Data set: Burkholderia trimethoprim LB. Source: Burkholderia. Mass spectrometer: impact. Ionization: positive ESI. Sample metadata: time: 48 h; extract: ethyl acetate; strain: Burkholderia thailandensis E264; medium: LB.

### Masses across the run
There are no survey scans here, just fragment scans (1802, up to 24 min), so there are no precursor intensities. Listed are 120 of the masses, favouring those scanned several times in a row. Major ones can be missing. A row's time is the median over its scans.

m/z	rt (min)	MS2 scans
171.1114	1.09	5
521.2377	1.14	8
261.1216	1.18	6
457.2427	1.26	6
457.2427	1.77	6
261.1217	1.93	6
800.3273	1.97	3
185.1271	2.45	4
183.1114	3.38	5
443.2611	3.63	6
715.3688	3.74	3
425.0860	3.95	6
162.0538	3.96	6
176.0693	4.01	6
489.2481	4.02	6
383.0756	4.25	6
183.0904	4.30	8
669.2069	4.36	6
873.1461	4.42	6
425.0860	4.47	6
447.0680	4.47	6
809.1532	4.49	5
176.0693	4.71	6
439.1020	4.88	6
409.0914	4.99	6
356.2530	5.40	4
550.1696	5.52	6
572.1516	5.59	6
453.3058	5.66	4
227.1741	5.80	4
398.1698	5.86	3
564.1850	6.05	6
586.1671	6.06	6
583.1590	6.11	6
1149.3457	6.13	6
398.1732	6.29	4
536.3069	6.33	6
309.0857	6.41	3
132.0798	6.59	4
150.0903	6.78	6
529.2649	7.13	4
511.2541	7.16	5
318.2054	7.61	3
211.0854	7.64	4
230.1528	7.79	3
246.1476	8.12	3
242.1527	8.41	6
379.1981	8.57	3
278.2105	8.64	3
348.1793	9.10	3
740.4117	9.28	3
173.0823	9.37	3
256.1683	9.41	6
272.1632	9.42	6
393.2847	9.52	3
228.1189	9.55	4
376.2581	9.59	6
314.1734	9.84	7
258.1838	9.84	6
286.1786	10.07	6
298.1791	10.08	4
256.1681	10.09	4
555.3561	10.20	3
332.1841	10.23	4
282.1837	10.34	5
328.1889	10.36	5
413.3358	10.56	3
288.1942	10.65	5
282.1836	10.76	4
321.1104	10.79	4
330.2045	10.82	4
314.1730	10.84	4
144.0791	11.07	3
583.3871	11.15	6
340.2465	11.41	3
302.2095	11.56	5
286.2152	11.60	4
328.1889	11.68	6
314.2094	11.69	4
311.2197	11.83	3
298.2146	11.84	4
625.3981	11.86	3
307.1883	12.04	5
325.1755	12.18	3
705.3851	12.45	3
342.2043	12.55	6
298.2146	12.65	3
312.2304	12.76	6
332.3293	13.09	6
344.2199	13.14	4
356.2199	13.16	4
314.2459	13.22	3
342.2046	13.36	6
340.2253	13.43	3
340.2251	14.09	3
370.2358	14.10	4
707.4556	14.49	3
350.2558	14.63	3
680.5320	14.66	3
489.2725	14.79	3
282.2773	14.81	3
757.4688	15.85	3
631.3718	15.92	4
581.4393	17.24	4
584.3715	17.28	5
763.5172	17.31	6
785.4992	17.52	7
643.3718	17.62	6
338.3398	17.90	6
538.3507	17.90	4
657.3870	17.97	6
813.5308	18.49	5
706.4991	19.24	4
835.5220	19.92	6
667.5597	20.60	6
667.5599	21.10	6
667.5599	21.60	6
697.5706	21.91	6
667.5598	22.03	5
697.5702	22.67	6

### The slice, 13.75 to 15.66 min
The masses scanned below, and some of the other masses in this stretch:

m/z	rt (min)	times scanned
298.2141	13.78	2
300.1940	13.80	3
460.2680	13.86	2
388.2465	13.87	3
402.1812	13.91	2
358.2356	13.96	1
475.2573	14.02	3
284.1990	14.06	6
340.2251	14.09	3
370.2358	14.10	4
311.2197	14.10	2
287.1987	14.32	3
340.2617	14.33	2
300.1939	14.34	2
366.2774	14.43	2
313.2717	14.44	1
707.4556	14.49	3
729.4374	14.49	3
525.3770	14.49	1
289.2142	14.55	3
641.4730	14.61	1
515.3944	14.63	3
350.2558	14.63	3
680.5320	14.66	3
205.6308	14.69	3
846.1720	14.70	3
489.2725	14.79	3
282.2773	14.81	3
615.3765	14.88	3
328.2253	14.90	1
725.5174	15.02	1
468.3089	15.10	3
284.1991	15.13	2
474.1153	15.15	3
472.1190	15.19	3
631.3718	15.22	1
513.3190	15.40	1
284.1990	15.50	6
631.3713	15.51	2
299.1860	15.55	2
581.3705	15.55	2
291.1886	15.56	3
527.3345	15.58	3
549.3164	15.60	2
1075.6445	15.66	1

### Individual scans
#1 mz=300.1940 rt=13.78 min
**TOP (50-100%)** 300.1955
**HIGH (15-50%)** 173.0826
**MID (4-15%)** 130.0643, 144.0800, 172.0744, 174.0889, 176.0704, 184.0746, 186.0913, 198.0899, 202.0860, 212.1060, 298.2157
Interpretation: Likely formula C19H25NO2 ([M+H]+, ion C19H26NO2+). (p = 0.98). Likely class: Quinolines and derivatives.
Structure candidates for C19H25NO2 [M+H]+, most likely first:
  1-hydroxy-3-methyl-2-[(E)-non-2-enyl]quinolin-4-one, CCCCCCC=CCc1c(C)c(=O)c2ccccc2n1O (0.30)
  2-[(E)-1-hydroxynon-2-enyl]-3-methyl-1H-quinolin-4-one, CCCCCCC=CC(O)c1[nH]c2ccccc2c(=O)c1C (0.04)
  none of these (0.66)
Fragment ions:
  130.0643 C9H8N+ (C10H18O2 lost)
  144.0800 C10H10N+ (C9H16O2 lost)
  172.0744 C11H10NO+ (C8H16O lost)
  173.0826 C11H11NO+•
  176.0704 C10H10NO2+ (C9H16 lost)
  184.0746 C12H10NO+ (C7H16O lost)
  186.0913 C12H12NO+ (C7H14O lost)
  198.0899 C13H12NO+ (C6H14O lost)
  202.0860 C12H12NO2+ (C7H14 lost)
  212.1060 C14H14NO+ (C5H12O lost)
  300.1955 C19H26NO2+ (precursor)

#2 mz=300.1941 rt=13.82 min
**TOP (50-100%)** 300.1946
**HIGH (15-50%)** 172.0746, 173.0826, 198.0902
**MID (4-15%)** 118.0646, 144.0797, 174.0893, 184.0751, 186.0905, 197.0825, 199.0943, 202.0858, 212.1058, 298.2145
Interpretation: [M+H]+ of C19H25NO2; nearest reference CCCCCCC=CCc1c(C)c(O)c2ccccc2[n+]1[O-], or a close isomer.
Fragment ions:
  118.0646 C8H8N+ (C11H18O2 lost)
  144.0797 C10H10N+ (C9H16O2 lost)
  172.0746 C11H10NO+ (C8H16O lost)
  173.0826 C11H11NO+•
  184.0751 C12H10NO+ (C7H16O lost)
  186.0905 C12H12NO+ (C7H14O lost)
  197.0825 C13H11NO+•
  198.0902 C13H12NO+ (C6H14O lost)
  202.0858 C12H12NO2+ (C7H14 lost)
  212.1058 C14H14NO+ (C5H12O lost)
  300.1946 C19H26NO2+ (precursor)

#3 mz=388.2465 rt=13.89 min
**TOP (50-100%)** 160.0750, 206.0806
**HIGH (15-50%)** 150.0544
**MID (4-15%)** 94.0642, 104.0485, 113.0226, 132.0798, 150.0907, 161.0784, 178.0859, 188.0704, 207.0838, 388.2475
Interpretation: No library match. No formula scored well. Small ions: 150.0907 C9H12NO+, 132.0798 C9H10N+, 113.0226 C5H5O3+, 104.0485 C7H6N+, 94.0642 C6H8N+.

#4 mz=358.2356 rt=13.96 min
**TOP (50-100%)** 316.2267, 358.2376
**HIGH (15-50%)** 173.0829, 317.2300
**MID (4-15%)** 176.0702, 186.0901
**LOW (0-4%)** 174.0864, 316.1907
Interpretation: Ion formula probably C22H32NO3+. (p = 0.88).
Fragment ions:
  173.0829 C11H11NO+•
  176.0702 C10H10NO2+ (C12H22O lost)
  186.0901 C12H12NO+ (C10H20O2 lost)
  316.2267 C20H30NO2+ (C2H2O lost)
  358.2376 C22H32NO3+ (precursor)

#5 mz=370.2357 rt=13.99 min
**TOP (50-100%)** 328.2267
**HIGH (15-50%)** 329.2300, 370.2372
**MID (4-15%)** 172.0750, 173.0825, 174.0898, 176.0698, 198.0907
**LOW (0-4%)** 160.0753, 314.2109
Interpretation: Ion formula probably C23H32NO3+. (p = 0.78).
Fragment ions:
  172.0750 C11H10NO+ (C12H22O2 lost)
  174.0898 C11H12NO+ (C12H20O2 lost)
  176.0698 C10H10NO2+ (C13H22O lost)
  198.0907 C13H12NO+ (C10H20O2 lost)
  328.2267 C21H30NO2+ (C2H2O lost)
  370.2372 C23H32NO3+ (precursor)

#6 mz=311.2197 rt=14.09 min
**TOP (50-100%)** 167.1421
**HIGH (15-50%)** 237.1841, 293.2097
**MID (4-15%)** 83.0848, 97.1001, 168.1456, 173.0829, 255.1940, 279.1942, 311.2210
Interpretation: Ion formula C18H31O4+; adduct and structure open. (p = 0.96).
Fragment ions:
  83.0848 C6H11+
  97.1001 C7H13+
  167.1421 C11H19O+ (C7H12O3 lost)
  237.1841 C15H25O2+ (C3H6O2 lost)
  255.1940 C15H27O3+ (C3H4O lost)
  279.1942 C17H27O3+ (CH4O lost)
  293.2097 C18H29O3+ (H2O lost)
  311.2210 C18H31O4+ (precursor)

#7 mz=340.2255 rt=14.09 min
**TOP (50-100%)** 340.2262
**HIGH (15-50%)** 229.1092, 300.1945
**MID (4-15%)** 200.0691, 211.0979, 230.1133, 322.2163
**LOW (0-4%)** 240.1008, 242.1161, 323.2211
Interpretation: Ion formula C22H30NO2+; adduct and structure open. (p = 0.99).
Fragment ions:
  200.0691 C12H10NO2+ (C10H20 lost)
  211.0979 C14H13NO+•
  229.1092 C14H15NO2+•
  240.1008 C15H14NO2+ (C7H16 lost)
  242.1161 C15H16NO2+ (C7H14 lost)
  300.1945 C19H26NO2+ (C3H4 lost)
  340.2262 C22H30NO2+ (precursor)

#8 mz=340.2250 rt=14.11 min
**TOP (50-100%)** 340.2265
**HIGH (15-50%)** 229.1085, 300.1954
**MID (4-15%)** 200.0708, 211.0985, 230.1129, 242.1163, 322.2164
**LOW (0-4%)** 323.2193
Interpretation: Ion formula C22H30NO2+; adduct and structure open. (p = 0.99).
Fragment ions:
  211.0985 C14H13NO+•
  229.1085 C14H15NO2+•
  242.1163 C15H16NO2+ (C7H14 lost)
  300.1954 C19H26NO2+ (C3H4 lost)
  340.2265 C22H30NO2+ (precursor)

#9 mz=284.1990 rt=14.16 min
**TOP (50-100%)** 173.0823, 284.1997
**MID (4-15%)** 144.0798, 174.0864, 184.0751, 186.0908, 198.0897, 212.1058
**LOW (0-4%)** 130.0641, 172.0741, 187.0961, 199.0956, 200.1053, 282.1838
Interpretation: Tentatively 3-methyl-2-[(E)-non-2-enyl]-1H-quinolin-4-one, CCCCCCC=CCc1[nH]c2ccccc2c(=O)c1C (C19H25NO, [M+H]+). (p = 0.62). Likely class: Quinolines and derivatives.
Structure candidates for C19H25NO [M+H]+, most likely first:
  3-methyl-2-[(E)-non-2-enyl]-1H-quinolin-4-one, CCCCCCC=CCc1[nH]c2ccccc2c(=O)c1C (0.62)
  2-methyl-3-[(Z)-non-2-enyl]-1H-quinolin-4-one, CCCCCCC=CCc1c(C)[nH]c2ccccc2c1=O (0.06)
  none of these (0.32)
Fragment ions:
  144.0798 C10H10N+ (C9H16O lost)
  172.0741 C11H10NO+ (C8H16 lost)
  173.0823 C11H11NO+•
  184.0751 C12H10NO+ (C7H16 lost)
  186.0908 C12H12NO+ (C7H14 lost)
  198.0897 C13H12NO+ (C6H14 lost)
  200.1053 C13H14NO+ (C6H12 lost)
  212.1058 C14H14NO+ (C5H12 lost)
  284.1997 C19H26NO+ (precursor)

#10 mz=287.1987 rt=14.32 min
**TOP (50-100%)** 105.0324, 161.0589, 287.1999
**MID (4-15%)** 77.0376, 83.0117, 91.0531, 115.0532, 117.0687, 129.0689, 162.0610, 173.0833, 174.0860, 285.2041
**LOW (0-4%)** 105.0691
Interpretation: Ion formula probably C19H27O2+. (p = 0.83).
Fragment ions:
  77.0376 C6H5+
  83.0117 C4H3O2+
  91.0531 C7H7+ (C12H20O2 lost)
  105.0324 C7H5O+ (C12H22O lost)
  105.0691 C8H9+ (C11H18O2 lost)
  115.0532 C9H7+ (C10H20O2 lost)
  117.0687 C9H9+ (C10H18O2 lost)
  129.0689 C10H9+ (C9H18O2 lost)
  161.0589 C10H9O2+ (C9H18 lost)
  287.1999 C19H27O2+ (precursor)

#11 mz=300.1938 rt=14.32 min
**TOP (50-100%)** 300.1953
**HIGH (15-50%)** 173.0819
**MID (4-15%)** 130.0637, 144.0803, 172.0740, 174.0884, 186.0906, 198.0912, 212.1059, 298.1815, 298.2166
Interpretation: Likely formula C19H25NO2 ([M+H]+, ion C19H26NO2+). (p = 0.94). Likely class: Quinolines and derivatives.
Structure candidates for C19H25NO2 [M+H]+, most likely first:
  1-hydroxy-3-methyl-2-[(E)-non-2-enyl]quinolin-4-one, CCCCCCC=CCc1c(C)c(=O)c2ccccc2n1O (0.33)
  none of these (0.67)
Fragment ions:
  130.0637 C9H8N+ (C10H18O2 lost)
  144.0803 C10H10N+ (C9H16O2 lost)
  172.0740 C11H10NO+ (C8H16O lost)
  173.0819 C11H11NO+•
  186.0906 C12H12NO+ (C7H14O lost)
  198.0912 C13H12NO+ (C6H14O lost)
  212.1059 C14H14NO+ (C5H12O lost)
  300.1953 C19H26NO2+ (precursor)

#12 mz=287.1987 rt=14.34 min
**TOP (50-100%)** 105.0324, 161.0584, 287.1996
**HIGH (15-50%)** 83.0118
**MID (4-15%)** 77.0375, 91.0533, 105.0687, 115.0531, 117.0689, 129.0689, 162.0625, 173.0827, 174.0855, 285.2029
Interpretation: Likely formula C19H26O2 ([M+H]+, ion C19H27O2+). (p = 0.83).
Fragment ions:
  77.0375 C6H5+
  83.0118 C4H3O2+
  91.0533 C7H7+ (C12H20O2 lost)
  105.0324 C7H5O+ (C12H22O lost)
  105.0687 C8H9+ (C11H18O2 lost)
  115.0531 C9H7+ (C10H20O2 lost)
  117.0689 C9H9+ (C10H18O2 lost)
  129.0689 C10H9+ (C9H18O2 lost)
  161.0584 C10H9O2+ (C9H18 lost)
  287.1996 C19H27O2+ (precursor)

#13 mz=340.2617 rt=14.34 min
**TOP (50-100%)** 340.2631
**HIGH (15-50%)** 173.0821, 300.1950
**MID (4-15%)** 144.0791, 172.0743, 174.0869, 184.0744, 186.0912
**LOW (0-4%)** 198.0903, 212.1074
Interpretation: Likely formula C23H33NO ([M+H]+, ion C23H34NO+). (p = 0.91). Likely class: Quinolines and derivatives.
Fragment ions:
  144.0791 C10H10N+ (C13H24O lost)
  172.0743 C11H10NO+ (C12H24 lost)
  173.0821 C11H11NO+•
  186.0912 C12H12NO+ (C11H22 lost)
  198.0903 C13H12NO+ (C10H22 lost)
  340.2631 C23H34NO+ (precursor)

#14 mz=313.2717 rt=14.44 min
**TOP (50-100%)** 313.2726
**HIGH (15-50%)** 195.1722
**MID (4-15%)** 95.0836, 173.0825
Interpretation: Ion formula C19H37O3+; adduct and structure open. This scan alone may not settle the call.

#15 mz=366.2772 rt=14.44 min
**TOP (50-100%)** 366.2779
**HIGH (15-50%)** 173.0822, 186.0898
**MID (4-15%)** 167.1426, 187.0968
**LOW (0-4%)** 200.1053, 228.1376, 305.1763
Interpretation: Likely formula C25H35NO ([M+H]+, ion C25H36NO+). (p = 0.97). Likely class: Quinolines and derivatives.
Structure candidates for C25H35NO [M+H]+, most likely first:
  1-methyl-2-[(6Z,9Z)-pentadeca-6,9-dienyl]quinolin-4-one, CCCCCC=CCC=CCCCCCc1cc(=O)c2ccccc2n1C (0.49)
  none of these (0.51)
Fragment ions:
  167.1426 C11H19O+ (C14H17N lost)
  173.0822 C11H11NO+•
  186.0898 C12H12NO+ (C13H24 lost)
  200.1053 C13H14NO+ (C12H22 lost)
  228.1376 C15H18NO+ (C10H18 lost)
  366.2779 C25H36NO+ (precursor)

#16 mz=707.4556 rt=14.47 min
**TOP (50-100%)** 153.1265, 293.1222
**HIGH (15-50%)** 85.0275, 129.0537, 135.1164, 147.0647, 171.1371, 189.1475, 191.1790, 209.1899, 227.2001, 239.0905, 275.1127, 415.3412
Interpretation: Likely formula C36H66O13 ([M+H]+, ion C36H67O13+). (p = 1.00). Likely class: Fatty Acyls.
Structure candidates for C36H66O13 [M+H]+, most likely first:
  CCCCCCCCCCCC(CC(=O)OC(CCCCCCC)CC(=O)O)OC1OC(C)C(O)C(O)C1OC1OC(C)C(O)C(O)C1O (in silico) (0.09)
  CCCCCCCCCCCC(CC(=O)O)OC(=O)CC(CCCCCCC)OC1OC(C)C(O)C(O)C1OC1OC(C)C(O)C(O)C1O (in silico) (0.05)
  none of these (0.86)
Fragment ions:
  85.0275 C4H5O2+
  129.0537 C6H9O3+
  135.1164 C10H15+
  147.0647 C6H11O4+
  153.1265 C10H17O+
  171.1371 C10H19O2+
  189.1475 C10H21O3+
  191.1790 C14H23+
  227.2001 C14H27O2+
  239.0905 C12H15O5+
  293.1222 C12H21O8+
  415.3412 C24H47O5+

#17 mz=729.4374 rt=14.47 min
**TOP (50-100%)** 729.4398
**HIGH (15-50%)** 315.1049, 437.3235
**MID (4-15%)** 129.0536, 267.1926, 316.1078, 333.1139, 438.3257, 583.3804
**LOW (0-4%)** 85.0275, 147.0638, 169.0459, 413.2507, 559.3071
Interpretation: Comes out with scan 16, and the two masses fit one molecule, C36H66O13, as [M+H]+ there and [M+Na]+ here. The ion is then C36H66NaO13+.
Structure candidates for C36H66O13 [M+Na]+, most likely first:
  CCCCCCCCCCCC(CC(=O)OC(CCCCCCC)CC(=O)O)OC1OC(C)C(O)C(O)C1OC1OC(C)C(O)C(O)C1O (in silico) (0.19)
  none of these (0.81)
Fragment ions:
  85.0275 C4H5O2+
  129.0536 C6H9O3+
  147.0638 C6H11O4+
  169.0459 C6H10NaO4+
  267.1926 C14H28NaO3+
  315.1049 C14H19O8+
  333.1139 C12H22NaO9+
  413.2507 C22H37O7+
  437.3235 C26H45O5+
  729.4398 C36H66NaO13+ (precursor)

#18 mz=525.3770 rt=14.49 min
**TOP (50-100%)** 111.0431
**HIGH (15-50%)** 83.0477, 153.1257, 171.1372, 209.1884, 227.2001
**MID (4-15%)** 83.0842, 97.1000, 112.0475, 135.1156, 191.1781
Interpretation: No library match. Formula candidates: C31H49N4O3+, score 0.14. Small ions: 171.1372 C10H19O2+, 135.1156 C10H15+, 97.1000 C7H13+.

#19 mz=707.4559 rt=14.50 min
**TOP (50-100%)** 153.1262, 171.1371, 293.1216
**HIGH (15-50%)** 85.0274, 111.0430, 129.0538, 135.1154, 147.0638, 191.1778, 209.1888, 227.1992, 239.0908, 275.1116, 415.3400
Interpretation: Likely formula C36H66O13 ([M+H]+, ion C36H67O13+). (p = 1.00). Likely class: Fatty Acyls.
Structure candidates for C36H66O13 [M+H]+, most likely first:
  CCCCCCCCCCCC(CC(=O)OC(CCCCCCC)CC(=O)O)OC1OC(C)C(O)C(O)C1OC1OC(C)C(O)C(O)C1O (in silico) (0.09)
  CCCCCCCCCCCC(CC(=O)O)OC(=O)CC(CCCCCCC)OC1OC(C)C(O)C(O)C1OC1OC(C)C(O)C(O)C1O (in silico) (0.05)
  none of these (0.86)
Fragment ions:
  85.0274 C4H5O2+
  111.0430 C6H7O2+
  129.0538 C6H9O3+
  135.1154 C10H15+
  147.0638 C6H11O4+
  153.1262 C10H17O+
  171.1371 C10H19O2+
  191.1778 C14H23+
  209.1888 C14H25O+
  227.1992 C14H27O2+
  239.0908 C12H15O5+
  275.1116 C12H19O7+
  293.1216 C12H21O8+
  415.3400 C24H47O5+

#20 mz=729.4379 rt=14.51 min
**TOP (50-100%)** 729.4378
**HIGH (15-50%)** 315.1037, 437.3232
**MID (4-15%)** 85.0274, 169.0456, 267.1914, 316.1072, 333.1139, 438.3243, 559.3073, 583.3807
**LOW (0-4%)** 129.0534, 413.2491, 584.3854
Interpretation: Comes out with scan 16, and the two masses fit one molecule, C36H66O13, as [M+H]+ there and [M+Na]+ here. That would make the ion C36H66NaO13+.
Structure candidates for C36H66O13 [M+Na]+, most likely first:
  CCCCCCCCCCCC(CC(=O)OC(CCCCCCC)CC(=O)O)OC1OC(C)C(O)C(O)C1OC1OC(C)C(O)C(O)C1O (in silico) (0.19)
  none of these (0.81)
Fragment ions:
  85.0274 C4H5O2+
  129.0534 C6H9O3+
  169.0456 C6H10NaO4+
  267.1914 C14H28NaO3+
  315.1037 C12H20NaO8+
  333.1139 C12H22NaO9+
  413.2491 C20H38NaO7+
  729.4378 C36H66NaO13+ (precursor)

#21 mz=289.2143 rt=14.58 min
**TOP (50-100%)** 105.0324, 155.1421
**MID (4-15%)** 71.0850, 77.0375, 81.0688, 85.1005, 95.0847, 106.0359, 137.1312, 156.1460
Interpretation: Tentatively 2-methyl-1-phenyldodecane-1,3-dione, CCCCCCCCCC(=O)C(C)C(=O)c1ccccc1 (C19H28O2, [M+H]+). (p = 0.52). Likely class: Organooxygen compounds.
Structure candidates for C19H28O2 [M+H]+, most likely first:
  2-methyl-1-phenyldodecane-1,3-dione, CCCCCCCCCC(=O)C(C)C(=O)c1ccccc1 (0.52)
  none of these (0.48)
Fragment ions:
  71.0850 C5H11+
  77.0375 C6H5+
  81.0688 C6H9+
  85.1005 C6H13+
  95.0847 C7H11+ (C12H18O2 lost)
  105.0324 C7H5O+ (C12H24O lost)
  137.1312 C10H17+ (C9H12O2 lost)
  155.1421 C10H19O+ (C9H10O lost)

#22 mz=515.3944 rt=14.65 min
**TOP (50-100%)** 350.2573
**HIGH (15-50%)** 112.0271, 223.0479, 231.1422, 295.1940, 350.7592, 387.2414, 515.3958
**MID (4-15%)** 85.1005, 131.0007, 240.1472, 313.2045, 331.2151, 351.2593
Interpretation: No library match. No formula scored well. Small ions: 85.1005 C6H13+.

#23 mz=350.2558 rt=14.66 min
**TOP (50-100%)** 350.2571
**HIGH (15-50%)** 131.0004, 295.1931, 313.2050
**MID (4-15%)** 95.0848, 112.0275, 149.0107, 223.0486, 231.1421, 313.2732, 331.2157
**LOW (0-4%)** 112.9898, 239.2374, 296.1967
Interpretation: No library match. No formula scored well. Small ions: 95.0848 C7H11+.

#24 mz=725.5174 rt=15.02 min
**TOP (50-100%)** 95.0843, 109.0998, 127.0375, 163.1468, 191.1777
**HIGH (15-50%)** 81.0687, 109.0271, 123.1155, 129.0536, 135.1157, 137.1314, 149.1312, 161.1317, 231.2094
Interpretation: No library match. Formula candidates: C42H69N4O6+, score 0.11. Small ions: 163.1468 C12H19+, 161.1317 C12H17+, 149.1312 C11H17+, 137.1314 C10H17+, 135.1157 C10H15+, 123.1155 C9H15+, 95.0843 C7H11+, 81.0687 C6H9+.

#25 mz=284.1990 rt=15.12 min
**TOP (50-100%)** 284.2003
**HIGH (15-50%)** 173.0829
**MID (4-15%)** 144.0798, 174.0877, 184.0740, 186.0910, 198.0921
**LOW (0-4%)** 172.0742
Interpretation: Tentatively 3-methyl-2-[(E)-non-2-enyl]-1H-quinolin-4-one, CCCCCCC=CCc1[nH]c2ccccc2c(=O)c1C (C19H25NO, [M+H]+). (p = 0.62). Likely class: Quinolines and derivatives.
Structure candidates for C19H25NO [M+H]+, most likely first:
  3-methyl-2-[(E)-non-2-enyl]-1H-quinolin-4-one, CCCCCCC=CCc1[nH]c2ccccc2c(=O)c1C (0.62)
  2-methyl-3-[(Z)-non-2-enyl]-1H-quinolin-4-one, CCCCCCC=CCc1c(C)[nH]c2ccccc2c1=O (0.06)
  none of these (0.32)
Fragment ions:
  144.0798 C10H10N+ (C9H16O lost)
  172.0742 C11H10NO+ (C8H16 lost)
  173.0829 C11H11NO+•
  186.0910 C12H12NO+ (C7H14 lost)
  284.2003 C19H26NO+ (precursor)

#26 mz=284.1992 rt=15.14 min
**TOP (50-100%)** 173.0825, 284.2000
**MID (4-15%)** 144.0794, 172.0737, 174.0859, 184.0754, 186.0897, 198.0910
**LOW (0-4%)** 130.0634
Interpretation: Tentatively 3-methyl-2-[(E)-non-2-enyl]-1H-quinolin-4-one, CCCCCCC=CCc1[nH]c2ccccc2c(=O)c1C (C19H25NO, [M+H]+). (p = 0.62). Likely class: Quinolines and derivatives.
Structure candidates for C19H25NO [M+H]+, most likely first:
  3-methyl-2-[(E)-non-2-enyl]-1H-quinolin-4-one, CCCCCCC=CCc1[nH]c2ccccc2c(=O)c1C (0.62)
  2-methyl-3-[(Z)-non-2-enyl]-1H-quinolin-4-one, CCCCCCC=CCc1c(C)[nH]c2ccccc2c1=O (0.06)
  none of these (0.32)
Fragment ions:
  130.0634 C9H8N+ (C10H18O lost)
  144.0794 C10H10N+ (C9H16O lost)
  173.0825 C11H11NO+•
  184.0754 C12H10NO+ (C7H16 lost)
  186.0897 C12H12NO+ (C7H14 lost)
  198.0910 C13H12NO+ (C6H14 lost)
  284.2000 C19H26NO+ (precursor)

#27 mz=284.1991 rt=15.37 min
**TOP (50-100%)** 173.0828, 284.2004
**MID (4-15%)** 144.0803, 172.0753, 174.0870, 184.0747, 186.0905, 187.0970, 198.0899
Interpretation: Tentatively 3-methyl-2-[(E)-non-2-enyl]-1H-quinolin-4-one, CCCCCCC=CCc1[nH]c2ccccc2c(=O)c1C (C19H25NO, [M+H]+). (p = 0.62). Likely class: Quinolines and derivatives.
Structure candidates for C19H25NO [M+H]+, most likely first:
  3-methyl-2-[(E)-non-2-enyl]-1H-quinolin-4-one, CCCCCCC=CCc1[nH]c2ccccc2c(=O)c1C (0.62)
  2-methyl-3-[(Z)-non-2-enyl]-1H-quinolin-4-one, CCCCCCC=CCc1c(C)[nH]c2ccccc2c1=O (0.06)
  none of these (0.32)
Fragment ions:
  144.0803 C10H10N+ (C9H16O lost)
  172.0753 C11H10NO+ (C8H16 lost)
  173.0828 C11H11NO+•
  184.0747 C12H10NO+ (C7H16 lost)
  186.0905 C12H12NO+ (C7H14 lost)
  198.0899 C13H12NO+ (C6H14 lost)
  284.2004 C19H26NO+ (precursor)

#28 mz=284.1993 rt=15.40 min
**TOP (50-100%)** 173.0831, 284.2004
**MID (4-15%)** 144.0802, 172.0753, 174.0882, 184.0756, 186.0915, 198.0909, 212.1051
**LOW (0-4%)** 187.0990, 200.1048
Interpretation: Tentatively 3-methyl-2-[(E)-non-2-enyl]-1H-quinolin-4-one, CCCCCCC=CCc1[nH]c2ccccc2c(=O)c1C (C19H25NO, [M+H]+). (p = 0.62).
Structure candidates for C19H25NO [M+H]+, most likely first:
  3-methyl-2-[(E)-non-2-enyl]-1H-quinolin-4-one, CCCCCCC=CCc1[nH]c2ccccc2c(=O)c1C (0.62)
  2-methyl-3-[(Z)-non-2-enyl]-1H-quinolin-4-one, CCCCCCC=CCc1c(C)[nH]c2ccccc2c1=O (0.06)
  none of these (0.32)
Fragment ions:
  144.0802 C10H10N+ (C9H16O lost)
  172.0753 C11H10NO+ (C8H16 lost)
  173.0831 C11H11NO+•
  184.0756 C12H10NO+ (C7H16 lost)
  198.0909 C13H12NO+ (C6H14 lost)
  212.1051 C14H14NO+ (C5H12 lost)
  284.2004 C19H26NO+ (precursor)

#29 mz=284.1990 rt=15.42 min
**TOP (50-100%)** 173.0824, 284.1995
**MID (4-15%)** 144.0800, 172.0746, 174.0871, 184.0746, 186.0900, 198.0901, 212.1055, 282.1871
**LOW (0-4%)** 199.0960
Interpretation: Tentatively 3-methyl-2-[(E)-non-2-enyl]-1H-quinolin-4-one, CCCCCCC=CCc1[nH]c2ccccc2c(=O)c1C (C19H25NO, [M+H]+). (p = 0.62). Likely class: Quinolines and derivatives.
Structure candidates for C19H25NO [M+H]+, most likely first:
  3-methyl-2-[(E)-non-2-enyl]-1H-quinolin-4-one, CCCCCCC=CCc1[nH]c2ccccc2c(=O)c1C (0.62)
  2-methyl-3-[(Z)-non-2-enyl]-1H-quinolin-4-one, CCCCCCC=CCc1c(C)[nH]c2ccccc2c1=O (0.06)
  none of these (0.32)
Fragment ions:
  144.0800 C10H10N+ (C9H16O lost)
  172.0746 C11H10NO+ (C8H16 lost)
  173.0824 C11H11NO+•
  186.0900 C12H12NO+ (C7H14 lost)
  198.0901 C13H12NO+ (C6H14 lost)
  212.1055 C14H14NO+ (C5H12 lost)
  284.1995 C19H26NO+ (precursor)

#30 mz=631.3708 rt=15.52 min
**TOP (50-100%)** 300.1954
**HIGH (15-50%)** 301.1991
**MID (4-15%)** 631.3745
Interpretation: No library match. Formula candidates: C38H51N2O6+, score 0.14.

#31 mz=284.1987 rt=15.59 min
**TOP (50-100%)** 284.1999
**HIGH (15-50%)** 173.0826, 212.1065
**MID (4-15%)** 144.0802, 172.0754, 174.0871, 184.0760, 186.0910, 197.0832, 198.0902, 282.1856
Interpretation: Ion formula C19H26NO+; adduct and structure open. (p = 1.00). Likely class: Quinolines and derivatives.
Fragment ions:
  144.0802 C10H10N+ (C9H16O lost)
  172.0754 C11H10NO+ (C8H16 lost)
  173.0826 C11H11NO+•
  186.0910 C12H12NO+ (C7H14 lost)
  198.0902 C13H12NO+ (C6H14 lost)
  212.1065 C14H14NO+ (C5H12 lost)
  284.1999 C19H26NO+ (precursor)

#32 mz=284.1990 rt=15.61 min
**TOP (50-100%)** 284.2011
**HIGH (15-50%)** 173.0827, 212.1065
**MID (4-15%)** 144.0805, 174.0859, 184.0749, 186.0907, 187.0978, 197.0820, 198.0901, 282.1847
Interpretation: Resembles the [M+H]+ spectrum of HMHQ (CCCCCCCc1nc2ccccc2c(O)c1C, m/z 258.1852); the precursor differs by +C2H2. Likely C19H25NO, observed as [M+H]+. Reads as C2H2 more (two carbons and a double bond). Treat the relationship as a lead only.
Fragment ions:
  144.0805 C10H10N+ (C9H16O lost)
  173.0827 C11H11NO+•
  184.0749 C12H10NO+ (C7H16 lost)
  186.0907 C12H12NO+ (C7H14 lost)
  187.0978 C12H13NO+•
  198.0901 C13H12NO+ (C6H14 lost)
  212.1065 C14H14NO+ (C5H12 lost)
  284.2011 C19H26NO+ (precursor)

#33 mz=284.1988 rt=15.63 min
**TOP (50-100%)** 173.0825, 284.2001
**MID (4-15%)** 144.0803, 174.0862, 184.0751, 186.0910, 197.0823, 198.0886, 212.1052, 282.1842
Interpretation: Tentatively 3-methyl-2-[(E)-non-2-enyl]-1H-quinolin-4-one, CCCCCCC=CCc1[nH]c2ccccc2c(=O)c1C (C19H25NO, [M+H]+). (p = 0.60).
Structure candidates for C19H25NO [M+H]+, most likely first:
  3-methyl-2-[(E)-non-2-enyl]-1H-quinolin-4-one, CCCCCCC=CCc1[nH]c2ccccc2c(=O)c1C (0.60)
  2-methyl-3-[(Z)-non-2-enyl]-1H-quinolin-4-one, CCCCCCC=CCc1c(C)[nH]c2ccccc2c1=O (0.06)
  none of these (0.34)
Fragment ions:
  144.0803 C10H10N+ (C9H16O lost)
  173.0825 C11H11NO+•
  184.0751 C12H10NO+ (C7H16 lost)
  186.0910 C12H12NO+ (C7H14 lost)
  212.1052 C14H14NO+ (C5H12 lost)
  284.2001 C19H26NO+ (precursor)

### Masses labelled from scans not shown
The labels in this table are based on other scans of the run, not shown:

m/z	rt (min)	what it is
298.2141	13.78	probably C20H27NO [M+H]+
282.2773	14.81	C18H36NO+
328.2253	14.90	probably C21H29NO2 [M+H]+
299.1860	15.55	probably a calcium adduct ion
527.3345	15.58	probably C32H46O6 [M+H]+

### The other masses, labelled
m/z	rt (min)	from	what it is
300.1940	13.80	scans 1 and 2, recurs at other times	tentatively CCCCCCC=CCc1c(C)c(O)c2ccccc2[n+]1[O-] or an isomer, C19H25NO2 [M+H]+ (perhaps background, or a peak's tail)
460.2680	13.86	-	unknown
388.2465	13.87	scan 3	unknown
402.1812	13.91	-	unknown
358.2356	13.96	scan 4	tentatively C22H32NO3+
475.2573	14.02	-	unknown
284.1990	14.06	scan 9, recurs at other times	tentatively 3-methyl-2-[(E)-non-2-enyl]-1H-quinolin-4-one, C19H25NO [M+H]+ (perhaps background, or a peak's tail)
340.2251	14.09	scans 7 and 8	C22H30NO2+
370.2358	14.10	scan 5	tentatively C23H32NO3+
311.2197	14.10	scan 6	C18H31O4+
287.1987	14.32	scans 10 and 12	probably C19H26O2 [M+H]+
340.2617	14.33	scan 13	probably C23H33NO [M+H]+
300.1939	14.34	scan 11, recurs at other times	probably C19H25NO2 [M+H]+ (perhaps background, or a peak's tail)
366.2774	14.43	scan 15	probably C25H35NO [M+H]+
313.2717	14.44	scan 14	probably C19H37O3+
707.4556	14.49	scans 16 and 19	probably C36H66O13 [M+H]+
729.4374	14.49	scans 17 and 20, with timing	probably [M+Na]+ of the molecule that gives 707.4556 (C36H66O13)
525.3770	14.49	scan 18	unknown
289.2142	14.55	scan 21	tentatively 2-methyl-1-phenyldodecane-1,3-dione, C19H28O2 [M+H]+
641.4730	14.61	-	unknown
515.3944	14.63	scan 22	unknown
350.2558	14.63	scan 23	unknown
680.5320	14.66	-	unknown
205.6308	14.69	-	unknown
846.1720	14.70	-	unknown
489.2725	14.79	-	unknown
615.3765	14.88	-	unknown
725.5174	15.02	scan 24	unknown
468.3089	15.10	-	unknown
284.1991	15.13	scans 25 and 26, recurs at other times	tentatively 3-methyl-2-[(E)-non-2-enyl]-1H-quinolin-4-one, C19H25NO [M+H]+ (perhaps background, or a peak's tail)
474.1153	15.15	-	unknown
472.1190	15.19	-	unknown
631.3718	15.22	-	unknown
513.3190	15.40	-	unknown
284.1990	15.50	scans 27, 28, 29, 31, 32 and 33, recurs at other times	tentatively 3-methyl-2-[(E)-non-2-enyl]-1H-quinolin-4-one, C19H25NO [M+H]+ (perhaps background, or a peak's tail)
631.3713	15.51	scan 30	unknown
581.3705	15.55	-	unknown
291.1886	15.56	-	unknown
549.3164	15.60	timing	probably [M+Na]+ of the molecule that gives 527.3345 (C32H46O6)
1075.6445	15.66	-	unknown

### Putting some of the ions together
- At 14.49 min, 2 masses probably come from one molecule, C36H66O13: 707.4556 [M+H]+ and 729.4374 [M+Na]+.
- At 15.58 min, 2 masses probably come from one molecule, C32H46O6: 527.3345 [M+H]+ and 549.3164 [M+Na]+.